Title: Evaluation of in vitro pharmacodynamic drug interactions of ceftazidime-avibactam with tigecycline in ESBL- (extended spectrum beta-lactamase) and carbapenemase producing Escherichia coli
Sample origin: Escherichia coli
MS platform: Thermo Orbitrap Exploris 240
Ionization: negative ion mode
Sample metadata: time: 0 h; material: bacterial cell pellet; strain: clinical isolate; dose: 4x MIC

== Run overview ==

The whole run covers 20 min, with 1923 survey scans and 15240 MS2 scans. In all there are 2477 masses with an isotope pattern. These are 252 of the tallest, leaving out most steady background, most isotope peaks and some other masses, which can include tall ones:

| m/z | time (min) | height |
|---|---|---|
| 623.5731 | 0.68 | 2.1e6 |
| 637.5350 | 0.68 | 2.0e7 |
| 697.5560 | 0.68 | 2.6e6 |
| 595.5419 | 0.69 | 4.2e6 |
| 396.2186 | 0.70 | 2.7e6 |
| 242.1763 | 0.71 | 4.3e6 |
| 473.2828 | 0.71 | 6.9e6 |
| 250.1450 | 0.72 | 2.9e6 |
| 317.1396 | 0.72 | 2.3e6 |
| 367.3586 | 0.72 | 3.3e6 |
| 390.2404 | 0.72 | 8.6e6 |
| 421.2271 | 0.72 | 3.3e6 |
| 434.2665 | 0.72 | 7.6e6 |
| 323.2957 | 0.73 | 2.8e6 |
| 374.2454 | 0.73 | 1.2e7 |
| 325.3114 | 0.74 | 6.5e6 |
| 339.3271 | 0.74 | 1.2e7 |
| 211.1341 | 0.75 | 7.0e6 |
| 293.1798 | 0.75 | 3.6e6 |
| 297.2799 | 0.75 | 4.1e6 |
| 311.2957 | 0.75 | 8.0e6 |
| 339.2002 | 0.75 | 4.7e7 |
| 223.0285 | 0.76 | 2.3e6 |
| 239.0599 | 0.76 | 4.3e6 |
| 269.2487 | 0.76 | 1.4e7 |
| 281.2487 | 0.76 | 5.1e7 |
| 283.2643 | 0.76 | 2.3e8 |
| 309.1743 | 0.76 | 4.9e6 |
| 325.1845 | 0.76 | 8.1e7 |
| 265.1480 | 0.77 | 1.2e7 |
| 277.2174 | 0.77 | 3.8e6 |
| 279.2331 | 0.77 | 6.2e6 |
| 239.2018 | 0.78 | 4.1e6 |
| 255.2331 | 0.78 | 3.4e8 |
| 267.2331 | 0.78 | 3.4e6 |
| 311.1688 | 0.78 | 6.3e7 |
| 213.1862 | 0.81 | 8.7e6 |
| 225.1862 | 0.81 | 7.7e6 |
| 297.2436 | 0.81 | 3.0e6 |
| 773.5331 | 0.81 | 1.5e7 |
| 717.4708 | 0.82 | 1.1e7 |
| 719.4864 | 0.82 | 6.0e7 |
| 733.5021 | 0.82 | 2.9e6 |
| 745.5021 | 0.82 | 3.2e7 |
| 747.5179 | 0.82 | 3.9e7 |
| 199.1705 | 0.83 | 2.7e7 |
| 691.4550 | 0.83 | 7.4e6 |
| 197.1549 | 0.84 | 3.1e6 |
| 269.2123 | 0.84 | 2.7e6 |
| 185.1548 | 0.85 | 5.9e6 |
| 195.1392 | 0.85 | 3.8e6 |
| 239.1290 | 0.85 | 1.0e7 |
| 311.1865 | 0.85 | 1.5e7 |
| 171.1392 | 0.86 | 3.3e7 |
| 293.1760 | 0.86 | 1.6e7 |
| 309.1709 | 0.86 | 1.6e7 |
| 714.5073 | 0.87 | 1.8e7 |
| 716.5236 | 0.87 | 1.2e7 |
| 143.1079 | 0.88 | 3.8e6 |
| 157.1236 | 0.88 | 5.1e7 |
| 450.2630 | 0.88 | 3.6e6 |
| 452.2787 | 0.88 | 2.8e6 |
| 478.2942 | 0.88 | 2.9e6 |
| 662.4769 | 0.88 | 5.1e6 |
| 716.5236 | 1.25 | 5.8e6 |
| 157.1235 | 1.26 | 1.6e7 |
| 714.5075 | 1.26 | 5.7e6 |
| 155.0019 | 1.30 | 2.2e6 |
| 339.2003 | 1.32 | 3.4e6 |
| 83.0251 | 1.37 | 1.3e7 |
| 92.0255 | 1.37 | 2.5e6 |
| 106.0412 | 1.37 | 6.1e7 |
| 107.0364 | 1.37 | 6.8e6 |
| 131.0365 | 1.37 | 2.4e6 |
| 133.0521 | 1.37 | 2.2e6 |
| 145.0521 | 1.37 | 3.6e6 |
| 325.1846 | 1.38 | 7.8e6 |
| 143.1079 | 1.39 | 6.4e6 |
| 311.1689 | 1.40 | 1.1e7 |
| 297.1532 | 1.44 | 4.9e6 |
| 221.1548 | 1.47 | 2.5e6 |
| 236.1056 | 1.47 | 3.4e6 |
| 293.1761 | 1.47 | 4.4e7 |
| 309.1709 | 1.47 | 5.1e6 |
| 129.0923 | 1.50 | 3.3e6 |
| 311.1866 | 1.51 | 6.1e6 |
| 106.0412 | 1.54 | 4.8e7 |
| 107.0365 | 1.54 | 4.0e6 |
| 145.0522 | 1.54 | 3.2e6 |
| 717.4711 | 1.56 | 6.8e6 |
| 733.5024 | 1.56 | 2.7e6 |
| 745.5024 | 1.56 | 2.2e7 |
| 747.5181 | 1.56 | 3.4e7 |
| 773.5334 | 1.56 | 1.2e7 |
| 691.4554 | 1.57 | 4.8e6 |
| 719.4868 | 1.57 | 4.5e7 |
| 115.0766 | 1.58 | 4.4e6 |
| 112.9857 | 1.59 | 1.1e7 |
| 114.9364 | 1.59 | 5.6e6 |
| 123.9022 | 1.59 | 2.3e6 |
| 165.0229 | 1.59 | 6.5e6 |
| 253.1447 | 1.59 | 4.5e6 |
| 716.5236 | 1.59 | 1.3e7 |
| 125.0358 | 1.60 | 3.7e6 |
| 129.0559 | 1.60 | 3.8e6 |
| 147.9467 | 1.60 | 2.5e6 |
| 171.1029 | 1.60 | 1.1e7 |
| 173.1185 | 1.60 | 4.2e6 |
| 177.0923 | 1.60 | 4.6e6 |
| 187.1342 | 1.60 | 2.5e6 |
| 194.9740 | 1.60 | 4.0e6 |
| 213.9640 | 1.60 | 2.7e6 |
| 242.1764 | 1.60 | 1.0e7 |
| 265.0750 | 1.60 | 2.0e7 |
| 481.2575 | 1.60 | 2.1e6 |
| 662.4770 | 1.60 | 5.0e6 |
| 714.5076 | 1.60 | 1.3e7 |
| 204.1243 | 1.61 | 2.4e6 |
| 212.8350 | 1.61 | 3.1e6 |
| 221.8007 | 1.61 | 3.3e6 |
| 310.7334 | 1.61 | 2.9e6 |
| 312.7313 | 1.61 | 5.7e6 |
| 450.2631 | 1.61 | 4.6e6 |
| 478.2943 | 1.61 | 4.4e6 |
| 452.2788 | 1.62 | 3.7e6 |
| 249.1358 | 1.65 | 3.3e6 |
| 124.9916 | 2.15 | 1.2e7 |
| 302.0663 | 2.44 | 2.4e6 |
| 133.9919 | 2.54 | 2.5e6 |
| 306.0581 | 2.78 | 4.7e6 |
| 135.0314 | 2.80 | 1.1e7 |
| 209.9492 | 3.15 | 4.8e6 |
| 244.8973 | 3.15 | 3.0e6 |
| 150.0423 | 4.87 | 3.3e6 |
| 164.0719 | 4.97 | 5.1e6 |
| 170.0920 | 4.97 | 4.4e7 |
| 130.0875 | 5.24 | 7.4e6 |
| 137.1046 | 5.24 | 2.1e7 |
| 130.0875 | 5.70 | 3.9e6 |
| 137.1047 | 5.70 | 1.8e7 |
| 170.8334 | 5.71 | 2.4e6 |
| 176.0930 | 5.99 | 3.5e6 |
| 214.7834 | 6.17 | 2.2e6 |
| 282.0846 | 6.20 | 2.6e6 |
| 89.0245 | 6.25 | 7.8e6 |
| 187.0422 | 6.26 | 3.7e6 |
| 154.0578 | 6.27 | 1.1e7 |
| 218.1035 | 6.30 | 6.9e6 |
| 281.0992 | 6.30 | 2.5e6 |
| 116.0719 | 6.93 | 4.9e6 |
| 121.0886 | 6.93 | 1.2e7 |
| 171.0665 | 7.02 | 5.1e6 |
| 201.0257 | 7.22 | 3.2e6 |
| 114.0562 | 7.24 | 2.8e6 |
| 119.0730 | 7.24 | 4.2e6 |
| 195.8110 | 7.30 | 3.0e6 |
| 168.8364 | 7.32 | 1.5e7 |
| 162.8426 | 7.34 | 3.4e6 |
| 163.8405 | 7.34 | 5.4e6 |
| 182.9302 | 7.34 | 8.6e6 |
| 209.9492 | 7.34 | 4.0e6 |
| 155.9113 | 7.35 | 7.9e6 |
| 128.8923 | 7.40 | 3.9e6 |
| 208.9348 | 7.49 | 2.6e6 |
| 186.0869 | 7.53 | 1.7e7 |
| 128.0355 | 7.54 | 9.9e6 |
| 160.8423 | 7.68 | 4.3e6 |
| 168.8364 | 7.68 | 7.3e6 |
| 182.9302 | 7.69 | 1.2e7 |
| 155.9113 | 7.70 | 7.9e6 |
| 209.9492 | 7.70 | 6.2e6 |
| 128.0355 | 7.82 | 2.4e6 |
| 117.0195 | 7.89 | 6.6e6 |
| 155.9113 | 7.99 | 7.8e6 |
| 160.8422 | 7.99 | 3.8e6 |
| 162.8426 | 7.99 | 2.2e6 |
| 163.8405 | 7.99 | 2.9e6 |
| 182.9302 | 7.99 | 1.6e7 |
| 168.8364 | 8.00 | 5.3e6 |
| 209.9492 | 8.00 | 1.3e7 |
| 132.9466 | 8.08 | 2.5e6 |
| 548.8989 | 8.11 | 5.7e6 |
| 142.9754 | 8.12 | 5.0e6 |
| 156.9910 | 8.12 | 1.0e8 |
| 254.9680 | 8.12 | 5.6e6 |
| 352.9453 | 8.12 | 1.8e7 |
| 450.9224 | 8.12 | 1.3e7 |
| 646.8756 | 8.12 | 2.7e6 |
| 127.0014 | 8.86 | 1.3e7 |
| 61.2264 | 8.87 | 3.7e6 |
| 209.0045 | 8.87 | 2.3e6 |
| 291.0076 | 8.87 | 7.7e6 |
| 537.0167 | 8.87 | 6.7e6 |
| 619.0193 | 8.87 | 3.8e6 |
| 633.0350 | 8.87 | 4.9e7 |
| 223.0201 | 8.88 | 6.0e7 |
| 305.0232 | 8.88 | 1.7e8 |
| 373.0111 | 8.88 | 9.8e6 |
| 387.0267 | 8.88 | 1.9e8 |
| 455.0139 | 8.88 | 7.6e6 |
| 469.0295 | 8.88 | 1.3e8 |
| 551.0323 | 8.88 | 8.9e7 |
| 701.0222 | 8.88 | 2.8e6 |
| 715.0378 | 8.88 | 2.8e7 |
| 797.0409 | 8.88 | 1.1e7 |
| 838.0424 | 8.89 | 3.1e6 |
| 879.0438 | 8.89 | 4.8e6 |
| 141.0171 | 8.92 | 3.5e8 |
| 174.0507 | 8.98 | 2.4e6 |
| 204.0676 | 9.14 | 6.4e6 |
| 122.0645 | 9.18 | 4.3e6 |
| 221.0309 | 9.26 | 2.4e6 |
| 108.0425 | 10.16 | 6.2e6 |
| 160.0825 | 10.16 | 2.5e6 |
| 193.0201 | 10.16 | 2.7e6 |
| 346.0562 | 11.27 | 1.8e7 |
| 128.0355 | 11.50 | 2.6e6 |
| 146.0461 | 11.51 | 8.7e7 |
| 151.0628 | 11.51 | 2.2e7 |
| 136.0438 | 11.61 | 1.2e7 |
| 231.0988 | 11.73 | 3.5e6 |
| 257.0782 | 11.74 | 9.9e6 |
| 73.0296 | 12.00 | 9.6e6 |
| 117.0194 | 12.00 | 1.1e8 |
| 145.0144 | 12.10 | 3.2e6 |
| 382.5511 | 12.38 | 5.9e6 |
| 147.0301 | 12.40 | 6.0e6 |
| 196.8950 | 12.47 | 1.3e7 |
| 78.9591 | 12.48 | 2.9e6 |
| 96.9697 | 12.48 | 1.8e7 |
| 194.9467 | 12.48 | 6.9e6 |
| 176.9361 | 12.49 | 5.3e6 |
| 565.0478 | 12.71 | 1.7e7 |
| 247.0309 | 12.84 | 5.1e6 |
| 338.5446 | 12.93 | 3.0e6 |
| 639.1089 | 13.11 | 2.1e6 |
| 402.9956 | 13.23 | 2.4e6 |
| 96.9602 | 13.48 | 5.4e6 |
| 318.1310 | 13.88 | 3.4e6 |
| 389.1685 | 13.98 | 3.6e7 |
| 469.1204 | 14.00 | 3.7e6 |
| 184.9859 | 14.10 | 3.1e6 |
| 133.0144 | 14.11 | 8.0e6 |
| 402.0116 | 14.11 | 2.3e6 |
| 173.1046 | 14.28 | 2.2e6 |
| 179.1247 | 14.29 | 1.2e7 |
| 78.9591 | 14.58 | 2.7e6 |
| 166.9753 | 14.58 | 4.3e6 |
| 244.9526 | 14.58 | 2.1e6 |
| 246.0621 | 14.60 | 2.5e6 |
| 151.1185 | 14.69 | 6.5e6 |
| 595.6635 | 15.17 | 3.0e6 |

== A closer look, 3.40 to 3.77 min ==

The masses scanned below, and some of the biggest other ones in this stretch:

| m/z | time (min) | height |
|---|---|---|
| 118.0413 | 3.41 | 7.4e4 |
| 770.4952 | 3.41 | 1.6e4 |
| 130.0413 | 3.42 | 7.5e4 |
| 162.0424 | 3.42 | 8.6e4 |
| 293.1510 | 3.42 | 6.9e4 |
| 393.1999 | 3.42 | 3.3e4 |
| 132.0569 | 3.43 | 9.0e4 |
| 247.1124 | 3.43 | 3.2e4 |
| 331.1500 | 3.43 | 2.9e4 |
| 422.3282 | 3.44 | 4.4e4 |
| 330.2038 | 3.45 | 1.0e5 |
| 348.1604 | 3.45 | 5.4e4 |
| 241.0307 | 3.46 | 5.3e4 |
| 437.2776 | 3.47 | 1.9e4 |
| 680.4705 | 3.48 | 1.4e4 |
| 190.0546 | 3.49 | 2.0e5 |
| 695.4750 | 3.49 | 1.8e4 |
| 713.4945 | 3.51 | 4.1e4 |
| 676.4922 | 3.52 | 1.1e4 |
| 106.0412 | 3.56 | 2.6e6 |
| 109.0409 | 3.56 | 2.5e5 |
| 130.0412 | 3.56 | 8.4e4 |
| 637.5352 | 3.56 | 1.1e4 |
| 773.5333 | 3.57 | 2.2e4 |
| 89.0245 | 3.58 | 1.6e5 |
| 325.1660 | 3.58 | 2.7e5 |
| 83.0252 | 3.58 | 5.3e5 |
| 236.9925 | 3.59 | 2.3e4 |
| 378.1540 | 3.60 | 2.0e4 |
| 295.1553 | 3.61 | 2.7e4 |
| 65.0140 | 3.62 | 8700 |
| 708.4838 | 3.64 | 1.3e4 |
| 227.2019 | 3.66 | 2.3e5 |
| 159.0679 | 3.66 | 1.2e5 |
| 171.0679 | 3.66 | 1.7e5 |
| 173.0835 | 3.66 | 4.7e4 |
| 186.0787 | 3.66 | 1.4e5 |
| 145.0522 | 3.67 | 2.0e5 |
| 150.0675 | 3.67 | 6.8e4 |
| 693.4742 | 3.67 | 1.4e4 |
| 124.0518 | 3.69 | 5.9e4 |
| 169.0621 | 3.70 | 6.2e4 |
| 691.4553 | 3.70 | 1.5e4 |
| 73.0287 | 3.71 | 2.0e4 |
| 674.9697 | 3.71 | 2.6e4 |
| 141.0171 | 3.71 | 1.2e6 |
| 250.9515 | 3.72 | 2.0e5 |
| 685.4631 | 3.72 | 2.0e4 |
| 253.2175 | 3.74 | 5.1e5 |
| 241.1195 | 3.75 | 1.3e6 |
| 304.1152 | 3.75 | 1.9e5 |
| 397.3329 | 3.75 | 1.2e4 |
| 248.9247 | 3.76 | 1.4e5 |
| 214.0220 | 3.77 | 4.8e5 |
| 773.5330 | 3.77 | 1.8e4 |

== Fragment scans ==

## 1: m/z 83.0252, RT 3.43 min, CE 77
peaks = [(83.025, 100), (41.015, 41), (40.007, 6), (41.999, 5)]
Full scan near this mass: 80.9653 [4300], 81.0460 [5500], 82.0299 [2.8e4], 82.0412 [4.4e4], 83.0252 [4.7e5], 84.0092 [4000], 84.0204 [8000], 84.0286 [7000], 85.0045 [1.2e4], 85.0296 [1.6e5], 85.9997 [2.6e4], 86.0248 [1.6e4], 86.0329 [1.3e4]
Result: C3H3N2O-; most likely C3H4N2O as [M-H]-. No structure assigned. Estimated probability 0.98.
Chance of each structure for C3H4N2O [M-H]-: N-cyanoacetamide, CC(=O)NC#N, p=0.20; other, p=0.80
Peak formulas, by exact mass: m/z 41.999 CNO- (C2H3N lost); m/z 83.025 C3H3N2O- precursor

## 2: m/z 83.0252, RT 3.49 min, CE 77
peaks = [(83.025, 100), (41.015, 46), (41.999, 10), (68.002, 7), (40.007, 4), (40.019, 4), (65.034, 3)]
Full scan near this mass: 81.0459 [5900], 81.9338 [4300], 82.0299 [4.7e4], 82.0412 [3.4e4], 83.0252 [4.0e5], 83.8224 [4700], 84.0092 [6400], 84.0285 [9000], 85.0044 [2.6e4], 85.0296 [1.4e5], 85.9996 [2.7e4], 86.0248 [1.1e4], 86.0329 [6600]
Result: C3H3N2O-; most likely C3H4N2O as [M-H]-. No structure assigned. Estimated probability 0.98.
Chance of each structure for C3H4N2O [M-H]-: N-cyanoacetamide, CC(=O)NC#N, p=0.25; other, p=0.75
Peak formulas, by exact mass: m/z 40.019 C2H2N- (HNCO lost); m/z 41.999 CNO- (C2H3N lost); m/z 68.002 C2N2O-•; m/z 83.025 C3H3N2O- precursor

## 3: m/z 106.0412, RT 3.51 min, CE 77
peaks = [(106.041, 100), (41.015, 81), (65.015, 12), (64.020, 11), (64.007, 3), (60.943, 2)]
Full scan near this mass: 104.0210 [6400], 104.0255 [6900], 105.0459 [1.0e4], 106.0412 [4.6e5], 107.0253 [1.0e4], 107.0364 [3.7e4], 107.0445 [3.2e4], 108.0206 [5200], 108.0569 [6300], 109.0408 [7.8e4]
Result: C5H4N3-; most likely C5H5N3 as [M-H]-. No structure assigned. Estimated probability 0.90.
Chance of each structure for C5H5N3 [M-H]-: 5-ethynyl-1H-imidazol-2-amine, C#Cc1cnc(N)[nH]1, p=0.11; CC(CC#N)=NC#N (in silico), p=0.04; other, p=0.85
Peak formulas, by exact mass: m/z 64.020 C4H2N- (CH2N2 lost); m/z 65.015 C3HN2- (C2H3N lost); m/z 106.041 C5H4N3- precursor

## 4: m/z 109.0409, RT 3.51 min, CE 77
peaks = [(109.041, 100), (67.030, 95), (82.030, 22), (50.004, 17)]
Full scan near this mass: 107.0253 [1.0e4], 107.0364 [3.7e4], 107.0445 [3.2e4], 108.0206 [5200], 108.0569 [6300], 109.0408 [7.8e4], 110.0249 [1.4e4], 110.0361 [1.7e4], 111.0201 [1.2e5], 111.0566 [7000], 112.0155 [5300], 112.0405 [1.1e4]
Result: C5H5N2O-; most likely C5H6N2O as [M-H]-. No structure assigned. Estimated probability 0.99.
Chance of each structure for C5H6N2O [M-H]-: N-[(Z)-2-cyanoethenyl]acetamide, CC(=O)NC=CC#N, p=0.36; N-(1-cyanoethenyl)acetamide, C=C(C#N)NC(C)=O, p=0.12; 1-Acetylimidazole, CC(=O)n1ccnc1, p=0.04; other, p=0.48
Peak formulas, by exact mass: m/z 50.004 C3N- (C2H5NO lost); m/z 67.030 C3H3N2- (C2H2O lost); m/z 82.030 C4H4NO- (HCN lost); m/z 109.041 C5H5N2O- precursor

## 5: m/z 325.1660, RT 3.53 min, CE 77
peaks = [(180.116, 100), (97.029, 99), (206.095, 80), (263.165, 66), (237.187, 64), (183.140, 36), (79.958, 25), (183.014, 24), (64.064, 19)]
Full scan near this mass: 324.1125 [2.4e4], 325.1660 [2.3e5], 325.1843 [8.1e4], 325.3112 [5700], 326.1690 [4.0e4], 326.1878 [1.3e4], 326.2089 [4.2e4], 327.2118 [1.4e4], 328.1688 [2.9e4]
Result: Precursor ion composition C17H25O6-; no structure assigned.
Peak formulas, by exact mass: m/z 97.029 C5H5O2-; m/z 180.116 C11H16O2-•; m/z 206.095 C12H14O3-•; m/z 237.187 C15H25O2- (C2O4 lost); m/z 263.165 C16H23O3- (CH2O3 lost)

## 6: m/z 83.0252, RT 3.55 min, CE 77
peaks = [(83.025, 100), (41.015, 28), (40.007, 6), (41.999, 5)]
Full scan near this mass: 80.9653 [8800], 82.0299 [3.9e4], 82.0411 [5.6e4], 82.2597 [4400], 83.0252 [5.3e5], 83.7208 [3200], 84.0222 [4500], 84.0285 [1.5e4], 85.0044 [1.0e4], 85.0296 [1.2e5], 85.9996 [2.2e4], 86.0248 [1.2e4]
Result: C3H3N2O-; most likely C3H4N2O as [M-H]-. No structure assigned. Estimated probability 0.98.
Chance of each structure for C3H4N2O [M-H]-: N-cyanoacetamide, CC(=O)NC#N, p=0.20; other, p=0.80
Peak formulas, by exact mass: m/z 41.999 CNO- (C2H3N lost); m/z 83.025 C3H3N2O- precursor

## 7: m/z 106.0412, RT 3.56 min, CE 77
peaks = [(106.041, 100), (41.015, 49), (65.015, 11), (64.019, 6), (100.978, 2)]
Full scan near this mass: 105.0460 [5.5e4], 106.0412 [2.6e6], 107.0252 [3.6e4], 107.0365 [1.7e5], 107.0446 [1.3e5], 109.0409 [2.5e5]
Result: C5H4N3-; most likely C5H5N3 as [M-H]-. No structure assigned. Estimated probability 0.90.
Chance of each structure for C5H5N3 [M-H]-: 5-ethynyl-1H-imidazol-2-amine, C#Cc1cnc(N)[nH]1, p=0.11; CC(CC#N)=NC#N (in silico), p=0.04; other, p=0.85
Peak formulas, by exact mass: m/z 64.019 C4H2N- (CH2N2 lost); m/z 65.015 C3HN2- (C2H3N lost); m/z 106.041 C5H4N3- precursor

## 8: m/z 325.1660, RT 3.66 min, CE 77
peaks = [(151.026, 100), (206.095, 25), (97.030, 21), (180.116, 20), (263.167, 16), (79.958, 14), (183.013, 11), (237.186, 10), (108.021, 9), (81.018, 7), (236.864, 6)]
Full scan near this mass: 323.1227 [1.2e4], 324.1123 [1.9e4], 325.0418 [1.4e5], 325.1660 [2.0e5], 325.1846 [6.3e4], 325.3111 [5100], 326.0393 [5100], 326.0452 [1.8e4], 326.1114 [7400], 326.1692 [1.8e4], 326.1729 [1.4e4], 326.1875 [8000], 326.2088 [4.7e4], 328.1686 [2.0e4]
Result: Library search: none. No formula scored well. The spectrum may be mixed.

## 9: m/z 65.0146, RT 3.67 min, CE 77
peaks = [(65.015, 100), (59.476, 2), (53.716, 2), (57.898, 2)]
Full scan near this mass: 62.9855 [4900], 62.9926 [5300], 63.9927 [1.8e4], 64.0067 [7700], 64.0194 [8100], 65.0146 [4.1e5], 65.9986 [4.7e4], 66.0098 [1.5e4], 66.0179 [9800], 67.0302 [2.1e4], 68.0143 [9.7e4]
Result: Ion formula C3HN2-; adduct and structure open. May be an in-source fragment.

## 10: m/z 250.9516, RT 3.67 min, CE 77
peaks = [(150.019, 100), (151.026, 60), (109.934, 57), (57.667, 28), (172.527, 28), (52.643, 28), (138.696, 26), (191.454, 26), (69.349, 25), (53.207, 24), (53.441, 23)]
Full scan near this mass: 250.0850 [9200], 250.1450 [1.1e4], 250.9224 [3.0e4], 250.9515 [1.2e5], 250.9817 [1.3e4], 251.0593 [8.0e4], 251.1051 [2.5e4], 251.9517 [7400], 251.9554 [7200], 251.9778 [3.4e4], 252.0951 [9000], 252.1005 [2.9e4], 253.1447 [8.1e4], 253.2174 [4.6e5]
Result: Likely inorganic or metal-containing ion. This scan alone may not settle the call. Estimated probability 0.78. The spectrum may be mixed.

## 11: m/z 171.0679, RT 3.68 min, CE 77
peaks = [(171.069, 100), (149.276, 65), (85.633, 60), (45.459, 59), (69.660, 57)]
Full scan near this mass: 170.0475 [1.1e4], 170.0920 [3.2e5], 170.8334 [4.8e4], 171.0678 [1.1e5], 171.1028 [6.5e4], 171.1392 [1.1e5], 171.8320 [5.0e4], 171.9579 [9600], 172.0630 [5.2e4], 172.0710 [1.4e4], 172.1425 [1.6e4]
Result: Ion formula C9H7N4-; adduct and structure open. This scan alone may not settle the call. The spectrum may be mixed.

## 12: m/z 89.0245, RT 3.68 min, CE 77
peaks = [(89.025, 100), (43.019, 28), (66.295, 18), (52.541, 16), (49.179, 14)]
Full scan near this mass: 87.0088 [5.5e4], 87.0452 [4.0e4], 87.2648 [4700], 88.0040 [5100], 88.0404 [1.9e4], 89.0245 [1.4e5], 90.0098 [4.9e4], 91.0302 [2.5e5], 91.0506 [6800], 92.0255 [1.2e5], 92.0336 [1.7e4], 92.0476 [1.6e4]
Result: Ion formula C3H5O3-; adduct and structure open. This scan alone may not settle the call.

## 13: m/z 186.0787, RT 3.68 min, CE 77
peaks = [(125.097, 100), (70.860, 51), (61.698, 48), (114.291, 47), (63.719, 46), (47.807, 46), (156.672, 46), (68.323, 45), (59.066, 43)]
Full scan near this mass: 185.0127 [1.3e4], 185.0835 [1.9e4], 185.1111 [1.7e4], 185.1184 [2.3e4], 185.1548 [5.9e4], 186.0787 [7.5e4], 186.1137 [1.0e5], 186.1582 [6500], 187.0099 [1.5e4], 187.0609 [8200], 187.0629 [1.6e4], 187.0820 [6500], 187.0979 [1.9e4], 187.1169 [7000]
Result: Ion formula C9H8N5-; adduct and structure open. This scan alone may not settle the call. Some main peaks are unassigned, so the spectrum may be mixed. The spectrum may be mixed.

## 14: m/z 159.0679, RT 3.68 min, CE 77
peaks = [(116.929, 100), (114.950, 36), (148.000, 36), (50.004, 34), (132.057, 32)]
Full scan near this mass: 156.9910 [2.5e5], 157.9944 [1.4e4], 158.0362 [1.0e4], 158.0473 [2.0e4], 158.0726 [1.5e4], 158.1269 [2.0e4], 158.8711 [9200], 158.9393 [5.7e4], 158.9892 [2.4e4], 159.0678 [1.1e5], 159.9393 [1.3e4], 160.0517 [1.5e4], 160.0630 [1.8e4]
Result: Likely inorganic or metal-containing ion. This scan alone may not settle the call. Estimated probability 0.78. The spectrum may be mixed.

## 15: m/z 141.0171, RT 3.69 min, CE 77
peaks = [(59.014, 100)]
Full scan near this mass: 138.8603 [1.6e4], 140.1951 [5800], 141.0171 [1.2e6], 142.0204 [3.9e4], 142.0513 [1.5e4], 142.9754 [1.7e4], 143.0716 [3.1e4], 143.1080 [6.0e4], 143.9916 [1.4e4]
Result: Reads as salt cluster ion (C4H6O4Na-). This scan alone may not settle the call. Estimated probability 0.95.

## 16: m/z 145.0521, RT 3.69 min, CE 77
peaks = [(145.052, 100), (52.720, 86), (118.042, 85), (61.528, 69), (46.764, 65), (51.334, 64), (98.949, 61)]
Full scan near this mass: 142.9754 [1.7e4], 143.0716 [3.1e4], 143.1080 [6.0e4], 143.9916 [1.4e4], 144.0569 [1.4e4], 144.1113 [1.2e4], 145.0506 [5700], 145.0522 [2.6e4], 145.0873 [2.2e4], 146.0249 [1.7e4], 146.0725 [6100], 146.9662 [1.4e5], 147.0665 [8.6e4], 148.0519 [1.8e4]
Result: Ion formula C7H5N4-; adduct and structure open. This scan alone may not settle the call. Some main peaks are unassigned, so the spectrum may be mixed. The spectrum may be mixed.

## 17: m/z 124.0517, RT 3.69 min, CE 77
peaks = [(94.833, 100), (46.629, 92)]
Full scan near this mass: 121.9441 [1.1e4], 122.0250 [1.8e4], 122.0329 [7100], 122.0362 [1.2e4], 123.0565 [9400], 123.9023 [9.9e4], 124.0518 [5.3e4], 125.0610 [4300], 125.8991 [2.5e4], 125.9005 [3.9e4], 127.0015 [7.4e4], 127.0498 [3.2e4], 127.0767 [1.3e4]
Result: Ion formula C5H6N3O-; adduct and structure open. This scan alone may not settle the call. The spectrum may be mixed.

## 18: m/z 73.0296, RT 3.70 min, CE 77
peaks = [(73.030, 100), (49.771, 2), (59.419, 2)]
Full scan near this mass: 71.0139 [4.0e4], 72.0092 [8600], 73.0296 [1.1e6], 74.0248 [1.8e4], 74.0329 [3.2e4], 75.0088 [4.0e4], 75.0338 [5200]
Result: Tentative composition C3H5O2-. This scan alone may not settle the call.

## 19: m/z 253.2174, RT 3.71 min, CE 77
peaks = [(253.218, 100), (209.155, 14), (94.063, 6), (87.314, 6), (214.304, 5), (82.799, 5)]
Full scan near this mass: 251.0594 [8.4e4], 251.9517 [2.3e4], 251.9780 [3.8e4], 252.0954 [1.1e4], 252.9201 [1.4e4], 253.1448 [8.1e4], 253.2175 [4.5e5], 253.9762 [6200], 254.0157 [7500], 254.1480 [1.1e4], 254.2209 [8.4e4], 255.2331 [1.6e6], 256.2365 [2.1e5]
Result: Ion formula C16H29O2-; adduct and structure open. This scan alone may not settle the call.

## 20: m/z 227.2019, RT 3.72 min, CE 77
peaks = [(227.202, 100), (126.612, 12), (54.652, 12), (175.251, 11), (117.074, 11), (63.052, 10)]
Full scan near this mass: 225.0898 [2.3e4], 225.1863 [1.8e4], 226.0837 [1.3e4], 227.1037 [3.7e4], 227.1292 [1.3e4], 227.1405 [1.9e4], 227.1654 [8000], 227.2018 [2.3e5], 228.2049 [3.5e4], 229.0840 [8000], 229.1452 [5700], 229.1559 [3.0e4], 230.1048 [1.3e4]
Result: Ion formula C14H27O2-; adduct and structure open. This scan alone may not settle the call.

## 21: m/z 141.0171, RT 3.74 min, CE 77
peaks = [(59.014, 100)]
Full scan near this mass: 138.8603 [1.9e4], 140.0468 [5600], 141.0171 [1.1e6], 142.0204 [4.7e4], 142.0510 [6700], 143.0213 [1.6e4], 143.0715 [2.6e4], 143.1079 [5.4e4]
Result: Reads as salt cluster ion (C4H6O4Na-). This scan alone may not settle the call. Estimated probability 0.95.

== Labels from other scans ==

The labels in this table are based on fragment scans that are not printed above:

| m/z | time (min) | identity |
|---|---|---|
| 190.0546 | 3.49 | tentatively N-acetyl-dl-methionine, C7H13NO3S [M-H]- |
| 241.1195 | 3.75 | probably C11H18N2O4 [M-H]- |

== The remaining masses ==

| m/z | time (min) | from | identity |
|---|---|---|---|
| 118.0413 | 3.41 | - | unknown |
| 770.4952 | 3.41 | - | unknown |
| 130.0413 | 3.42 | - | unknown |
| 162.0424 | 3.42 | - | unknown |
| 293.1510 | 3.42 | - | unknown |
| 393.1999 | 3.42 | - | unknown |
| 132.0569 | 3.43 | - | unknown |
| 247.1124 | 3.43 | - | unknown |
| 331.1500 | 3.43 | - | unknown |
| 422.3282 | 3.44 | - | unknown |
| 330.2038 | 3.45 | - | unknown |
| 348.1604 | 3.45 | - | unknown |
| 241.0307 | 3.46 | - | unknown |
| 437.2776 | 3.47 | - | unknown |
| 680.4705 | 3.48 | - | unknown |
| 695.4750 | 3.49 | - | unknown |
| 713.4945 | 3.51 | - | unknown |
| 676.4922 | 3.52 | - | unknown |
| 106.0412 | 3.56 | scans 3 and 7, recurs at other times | probably C5H5N3 [M-H]- (perhaps background, or a peak's tail) |
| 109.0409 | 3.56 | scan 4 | probably C5H6N2O [M-H]- |
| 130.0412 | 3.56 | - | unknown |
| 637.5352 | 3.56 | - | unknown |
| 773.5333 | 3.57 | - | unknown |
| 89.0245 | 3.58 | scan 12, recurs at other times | probably C3H5O3- (perhaps background, or a peak's tail) |
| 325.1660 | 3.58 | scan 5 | C17H25O6- |
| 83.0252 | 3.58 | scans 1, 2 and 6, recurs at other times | probably C3H4N2O [M-H]- (perhaps background, or a peak's tail) |
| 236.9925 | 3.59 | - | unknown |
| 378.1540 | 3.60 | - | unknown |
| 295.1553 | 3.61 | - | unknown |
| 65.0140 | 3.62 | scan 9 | probably C3HN2- |
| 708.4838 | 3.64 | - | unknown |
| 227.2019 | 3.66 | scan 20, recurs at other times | probably C14H27O2- (perhaps background, or a peak's tail) |
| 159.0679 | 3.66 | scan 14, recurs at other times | probably an inorganic or metal-containing ion (perhaps background, or a peak's tail) |
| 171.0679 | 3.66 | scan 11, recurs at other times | probably C9H7N4- (the spectrum may be mixed) (perhaps background, or a peak's tail) |
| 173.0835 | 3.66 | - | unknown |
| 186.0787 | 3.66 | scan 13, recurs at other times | probably C9H8N5- (the spectrum may be mixed) (perhaps background, or a peak's tail) |
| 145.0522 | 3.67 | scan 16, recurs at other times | probably C7H5N4- (the spectrum may be mixed) (perhaps background, or a peak's tail) |
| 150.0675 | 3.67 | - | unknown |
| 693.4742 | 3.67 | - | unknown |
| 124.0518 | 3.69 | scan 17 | probably C5H6N3O- (the spectrum may be mixed) |
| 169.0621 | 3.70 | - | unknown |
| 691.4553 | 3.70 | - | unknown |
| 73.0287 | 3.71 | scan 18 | tentatively C3H5O2- |
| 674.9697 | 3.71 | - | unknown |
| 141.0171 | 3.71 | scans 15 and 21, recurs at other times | probably a salt cluster ion (perhaps background, or a peak's tail) |
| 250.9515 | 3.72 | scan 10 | probably an inorganic or metal-containing ion |
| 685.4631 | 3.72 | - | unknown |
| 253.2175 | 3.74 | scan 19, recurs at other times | probably C16H29O2- (perhaps background, or a peak's tail) |
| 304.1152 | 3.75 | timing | probably [M+NO3]- of the molecule that gives 241.1195 (C11H18N2O4) |
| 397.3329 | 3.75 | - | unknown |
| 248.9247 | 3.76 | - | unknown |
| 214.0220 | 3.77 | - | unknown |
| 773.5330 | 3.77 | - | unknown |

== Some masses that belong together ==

- At 3.75 min, 2 masses probably come from one molecule, C11H18N2O4: 241.1195 [M-H]- and 304.1152 [M+NO3]-.